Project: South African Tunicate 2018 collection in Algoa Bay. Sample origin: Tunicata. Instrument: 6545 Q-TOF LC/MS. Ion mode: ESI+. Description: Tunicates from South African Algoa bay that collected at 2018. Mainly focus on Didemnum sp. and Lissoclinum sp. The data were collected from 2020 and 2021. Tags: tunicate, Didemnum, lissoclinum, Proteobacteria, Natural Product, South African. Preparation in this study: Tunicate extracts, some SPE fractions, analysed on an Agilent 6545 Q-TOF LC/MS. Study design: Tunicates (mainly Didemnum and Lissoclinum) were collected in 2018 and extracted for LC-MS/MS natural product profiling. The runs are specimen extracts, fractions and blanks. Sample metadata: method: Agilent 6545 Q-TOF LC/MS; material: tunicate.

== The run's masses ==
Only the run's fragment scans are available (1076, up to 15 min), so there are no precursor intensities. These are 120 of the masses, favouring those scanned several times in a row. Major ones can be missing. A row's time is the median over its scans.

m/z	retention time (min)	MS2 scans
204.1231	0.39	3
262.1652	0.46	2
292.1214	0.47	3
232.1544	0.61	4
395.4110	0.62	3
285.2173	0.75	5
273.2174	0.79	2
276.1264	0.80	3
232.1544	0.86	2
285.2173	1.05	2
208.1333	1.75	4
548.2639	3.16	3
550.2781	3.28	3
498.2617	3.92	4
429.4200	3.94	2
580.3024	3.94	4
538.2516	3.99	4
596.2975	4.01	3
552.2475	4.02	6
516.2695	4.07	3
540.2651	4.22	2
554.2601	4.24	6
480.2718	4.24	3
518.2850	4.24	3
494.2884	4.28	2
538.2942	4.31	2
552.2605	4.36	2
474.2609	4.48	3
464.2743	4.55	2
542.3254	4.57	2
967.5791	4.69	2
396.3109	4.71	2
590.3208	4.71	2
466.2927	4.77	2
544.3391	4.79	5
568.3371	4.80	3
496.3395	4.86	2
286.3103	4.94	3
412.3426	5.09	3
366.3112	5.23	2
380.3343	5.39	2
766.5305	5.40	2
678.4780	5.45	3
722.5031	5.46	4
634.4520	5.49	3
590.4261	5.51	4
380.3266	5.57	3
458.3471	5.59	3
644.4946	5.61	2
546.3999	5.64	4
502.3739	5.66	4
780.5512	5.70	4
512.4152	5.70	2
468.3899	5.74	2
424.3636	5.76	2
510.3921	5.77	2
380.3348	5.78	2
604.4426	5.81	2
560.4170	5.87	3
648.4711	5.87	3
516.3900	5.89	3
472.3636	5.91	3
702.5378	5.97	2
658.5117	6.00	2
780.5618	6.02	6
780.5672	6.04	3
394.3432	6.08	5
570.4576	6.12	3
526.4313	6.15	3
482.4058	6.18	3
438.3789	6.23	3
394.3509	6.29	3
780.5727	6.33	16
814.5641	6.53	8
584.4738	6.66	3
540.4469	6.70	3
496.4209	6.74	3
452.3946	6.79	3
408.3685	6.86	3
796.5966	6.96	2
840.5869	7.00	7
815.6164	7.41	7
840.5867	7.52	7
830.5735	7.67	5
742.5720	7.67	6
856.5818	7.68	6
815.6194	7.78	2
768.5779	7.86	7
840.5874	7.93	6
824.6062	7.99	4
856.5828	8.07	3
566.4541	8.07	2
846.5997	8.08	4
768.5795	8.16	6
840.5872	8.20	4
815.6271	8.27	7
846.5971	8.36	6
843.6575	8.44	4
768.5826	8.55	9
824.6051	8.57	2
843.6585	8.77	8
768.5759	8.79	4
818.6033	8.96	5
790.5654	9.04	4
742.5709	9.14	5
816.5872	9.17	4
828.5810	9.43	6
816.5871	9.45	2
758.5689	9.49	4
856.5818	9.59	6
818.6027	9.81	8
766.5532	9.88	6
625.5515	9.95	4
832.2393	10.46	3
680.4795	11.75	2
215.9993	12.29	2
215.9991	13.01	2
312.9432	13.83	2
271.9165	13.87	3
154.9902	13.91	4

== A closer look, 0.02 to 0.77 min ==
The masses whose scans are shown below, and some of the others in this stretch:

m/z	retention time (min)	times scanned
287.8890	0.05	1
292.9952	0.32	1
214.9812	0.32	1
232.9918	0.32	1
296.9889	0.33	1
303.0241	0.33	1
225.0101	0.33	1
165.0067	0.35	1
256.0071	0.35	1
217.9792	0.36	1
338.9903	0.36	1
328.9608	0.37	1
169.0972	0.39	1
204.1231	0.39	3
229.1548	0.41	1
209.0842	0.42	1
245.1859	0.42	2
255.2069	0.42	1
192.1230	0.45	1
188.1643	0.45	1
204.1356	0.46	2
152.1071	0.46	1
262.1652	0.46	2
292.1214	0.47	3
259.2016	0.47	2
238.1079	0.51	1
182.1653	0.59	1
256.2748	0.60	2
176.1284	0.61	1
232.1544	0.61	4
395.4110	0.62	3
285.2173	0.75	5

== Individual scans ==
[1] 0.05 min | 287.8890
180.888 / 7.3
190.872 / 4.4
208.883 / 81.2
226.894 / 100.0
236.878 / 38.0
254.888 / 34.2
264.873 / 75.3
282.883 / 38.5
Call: Reads as inorganic or metal-containing ion. (p = 0.80)

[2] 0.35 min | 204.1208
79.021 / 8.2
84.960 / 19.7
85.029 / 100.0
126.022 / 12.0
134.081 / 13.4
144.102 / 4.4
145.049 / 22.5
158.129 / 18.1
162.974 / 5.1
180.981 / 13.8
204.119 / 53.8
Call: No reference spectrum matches. No formula scored well. Fragments with one fitting formula: 134.081 C5H12NO3+.

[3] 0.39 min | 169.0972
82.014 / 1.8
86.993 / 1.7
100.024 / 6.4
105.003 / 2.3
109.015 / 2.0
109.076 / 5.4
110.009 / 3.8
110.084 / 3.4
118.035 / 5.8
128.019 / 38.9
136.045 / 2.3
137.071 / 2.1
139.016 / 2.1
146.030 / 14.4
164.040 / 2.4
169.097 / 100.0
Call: Tentative composition C8H13N2O2+.

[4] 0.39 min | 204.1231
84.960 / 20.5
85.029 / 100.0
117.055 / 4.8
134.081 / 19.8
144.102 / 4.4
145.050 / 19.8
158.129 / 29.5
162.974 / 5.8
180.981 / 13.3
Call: The ion is C9H18NO4+. (p = 1.00).
Peak formulas, by exact mass:
85.029 C4H5O2+
117.055 C5H9O3+
134.081 C5H12NO3+
144.102 C7H14NO2+
145.050 C6H9O4+

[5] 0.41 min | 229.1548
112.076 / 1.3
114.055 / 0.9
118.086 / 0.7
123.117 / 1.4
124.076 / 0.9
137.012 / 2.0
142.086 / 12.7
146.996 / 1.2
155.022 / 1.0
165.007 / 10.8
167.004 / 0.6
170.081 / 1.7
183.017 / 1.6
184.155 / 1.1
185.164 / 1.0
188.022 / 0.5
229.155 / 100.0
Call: C11H21N2O3+; most likely C11H20N2O3 as [M+H]+. No structure assigned. A better scan would help confirm this. (p = 0.86).
Peak formulas, by exact mass:
112.076 C6H10NO+
114.055 C5H8NO2+
118.086 C5H12NO2+
123.117 C9H15+
124.076 C7H10NO+
142.086 C7H12NO2+
170.081 C8H12NO3+
185.164 C10H21N2O+
229.155 precursor

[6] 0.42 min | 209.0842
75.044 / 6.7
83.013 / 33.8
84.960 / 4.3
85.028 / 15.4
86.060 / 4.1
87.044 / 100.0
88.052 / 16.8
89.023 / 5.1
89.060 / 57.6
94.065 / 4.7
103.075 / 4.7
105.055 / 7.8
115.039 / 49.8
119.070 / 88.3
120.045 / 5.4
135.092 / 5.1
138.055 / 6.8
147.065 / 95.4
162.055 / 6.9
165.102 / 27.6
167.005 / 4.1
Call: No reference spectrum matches. Formula candidates: C8H17O4S+ 0.79. The first would be C8H16O4S as [M+H]+. Assuming C8H17O4S+: assigned product ions: 147.065 C6H11O4+, 119.070 C5H11O3+, 115.039 C5H7O3+, 105.055 C4H9O3+, 103.075 C5H11O2+, 89.060 C4H9O2+, 89.023 C3H5O3+, 87.044 C4H7O2+, 85.028 C4H5O2+, 83.013 C4H3O2+, 75.044 C3H7O2+.

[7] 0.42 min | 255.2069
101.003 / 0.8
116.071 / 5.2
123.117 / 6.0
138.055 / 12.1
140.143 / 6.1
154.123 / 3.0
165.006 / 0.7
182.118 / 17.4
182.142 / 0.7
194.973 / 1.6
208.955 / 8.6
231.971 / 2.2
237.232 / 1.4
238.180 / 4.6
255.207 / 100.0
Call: The ion is C14H27N2O2+. (p = 1.00).
Peak formulas, by exact mass:
116.071 C5H10NO2+
123.117 C9H15+
138.055 C7H8NO2+
140.143 C9H18N+
154.123 C9H16NO+
182.118 C10H16NO2+
238.180 C14H24NO2+
255.207 precursor

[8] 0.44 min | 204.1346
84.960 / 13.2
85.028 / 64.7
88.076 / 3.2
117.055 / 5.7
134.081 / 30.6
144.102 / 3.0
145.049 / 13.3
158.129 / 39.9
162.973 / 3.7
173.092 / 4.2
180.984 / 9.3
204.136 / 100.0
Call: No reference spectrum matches. Formula candidates: C8H18N3O3+ 0.87. The first would be C8H17N3O3 as [M+H]+. Assuming C8H18N3O3+: fragments: 173.092 C7H13N2O3+, 158.129 C7H16N3O+, 144.102 C7H14NO2+, 134.081 C5H12NO3+, 117.055 C5H9O3+, 88.076 C4H10NO+, 85.028 C4H5O2+. Mass differences fit CH2O2 to 158.129.

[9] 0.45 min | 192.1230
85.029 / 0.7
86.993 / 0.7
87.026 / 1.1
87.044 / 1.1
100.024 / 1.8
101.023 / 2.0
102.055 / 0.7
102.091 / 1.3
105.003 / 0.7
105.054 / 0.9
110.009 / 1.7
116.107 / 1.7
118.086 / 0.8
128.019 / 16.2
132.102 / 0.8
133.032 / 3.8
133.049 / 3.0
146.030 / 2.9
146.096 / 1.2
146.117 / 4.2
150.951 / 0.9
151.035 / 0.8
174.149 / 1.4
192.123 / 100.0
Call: Tentative composition C8H18NO4+. This spectrum alone may not be enough to confirm it.

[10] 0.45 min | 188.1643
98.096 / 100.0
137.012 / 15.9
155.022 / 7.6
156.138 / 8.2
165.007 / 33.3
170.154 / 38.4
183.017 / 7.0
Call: The ion is C10H22NO2+. (p = 0.99).
Peak formulas, by exact mass:
98.096 C6H12N+
156.138 C9H18NO+
170.154 C10H20NO+

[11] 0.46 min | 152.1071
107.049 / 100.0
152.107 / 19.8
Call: The ion is C9H14NO+. (p = 1.00).
Peak formulas, by exact mass:
107.049 C7H7O+
152.107 precursor

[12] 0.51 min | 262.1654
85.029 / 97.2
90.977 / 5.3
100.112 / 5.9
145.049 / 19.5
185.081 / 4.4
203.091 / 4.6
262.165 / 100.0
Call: Lipid: CAR 5:0;O (C12H23NO5, [M+H]+).
Peak formulas, by exact mass:
85.029 C4H5O2+
100.112 C6H14N+
145.049 C6H9O4+
185.081 C9H13O4+
203.091 C9H15O5+
262.165 precursor

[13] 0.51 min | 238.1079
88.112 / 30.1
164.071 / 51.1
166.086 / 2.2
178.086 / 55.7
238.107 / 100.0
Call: Tentative composition C12H16NO4+. (p = 0.73).
Peak formulas, by exact mass:
164.071 C9H10NO2+
166.086 C9H12NO2+
178.086 C10H12NO2+
238.107 precursor

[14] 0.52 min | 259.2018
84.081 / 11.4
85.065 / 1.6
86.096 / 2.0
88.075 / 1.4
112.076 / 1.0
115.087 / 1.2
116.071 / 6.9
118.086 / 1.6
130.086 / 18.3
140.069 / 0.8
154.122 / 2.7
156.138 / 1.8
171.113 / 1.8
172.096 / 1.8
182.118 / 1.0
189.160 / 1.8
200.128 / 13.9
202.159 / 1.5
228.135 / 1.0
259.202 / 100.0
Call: The ion is C13H27N2O3+. (p = 1.00). Class: Carboxylic acids and derivatives.
Peak formulas, by exact mass:
84.081 C5H10N+
85.065 C5H9O+
86.096 C5H12N+
88.075 C4H10NO+
112.076 C6H10NO+
115.087 C5H11N2O+
116.071 C5H10NO2+
118.086 C5H12NO2+
130.086 C6H12NO2+
154.122 C9H16NO+
156.138 C9H18NO+
171.113 C8H15N2O2+
172.096 C8H14NO3+
182.118 C10H16NO2+
189.160 C9H21N2O2+
200.128 C10H18NO3+
259.202 precursor

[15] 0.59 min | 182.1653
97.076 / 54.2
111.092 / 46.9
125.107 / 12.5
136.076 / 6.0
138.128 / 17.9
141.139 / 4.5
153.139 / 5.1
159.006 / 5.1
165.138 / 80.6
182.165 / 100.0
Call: C10H20N3+; most likely C10H19N3 as [M+H]+. No structure assigned. (p = 0.81).
Peak formulas, by exact mass:
97.076 C5H9N2+
111.092 C6H11N2+
125.107 C7H13N2+
138.128 C9H16N+
141.139 C8H17N2+
153.139 C9H17N2+
165.138 C10H17N2+
182.165 precursor

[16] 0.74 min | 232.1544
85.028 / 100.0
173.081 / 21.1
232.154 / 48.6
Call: The ion is C11H22NO4+. (p = 1.00).
Peak formulas, by exact mass:
85.028 C4H5O2+
173.081 C8H13O4+
232.154 precursor

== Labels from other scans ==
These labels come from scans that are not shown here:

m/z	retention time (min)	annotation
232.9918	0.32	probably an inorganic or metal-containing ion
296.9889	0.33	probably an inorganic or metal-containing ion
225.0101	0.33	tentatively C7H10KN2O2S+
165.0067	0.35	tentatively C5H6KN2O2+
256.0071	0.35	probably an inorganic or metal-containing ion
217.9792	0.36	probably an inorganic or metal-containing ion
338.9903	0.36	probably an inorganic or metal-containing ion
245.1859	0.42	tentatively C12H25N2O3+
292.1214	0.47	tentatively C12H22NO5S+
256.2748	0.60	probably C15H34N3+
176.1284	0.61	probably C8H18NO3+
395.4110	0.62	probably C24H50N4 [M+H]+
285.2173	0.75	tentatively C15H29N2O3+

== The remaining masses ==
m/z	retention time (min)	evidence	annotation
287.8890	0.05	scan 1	probably an inorganic or metal-containing ion
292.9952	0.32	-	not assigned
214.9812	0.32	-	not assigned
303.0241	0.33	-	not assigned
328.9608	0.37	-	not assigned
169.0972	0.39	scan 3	tentatively C8H13N2O2+
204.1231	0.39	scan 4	C9H18NO4+
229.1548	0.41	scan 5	probably C11H20N2O3 [M+H]+
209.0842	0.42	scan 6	not assigned
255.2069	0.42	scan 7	C14H27N2O2+
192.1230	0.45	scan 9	tentatively C8H18NO4+
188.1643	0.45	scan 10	C10H22NO2+
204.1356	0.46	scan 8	not assigned
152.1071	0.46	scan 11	C9H14NO+
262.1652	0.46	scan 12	CAR 5:0;O, C12H23NO5 [M+H]+
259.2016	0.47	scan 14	C13H27N2O3+
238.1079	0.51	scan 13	tentatively C12H16NO4+
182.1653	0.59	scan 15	probably C10H19N3 [M+H]+
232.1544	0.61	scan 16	C11H22NO4+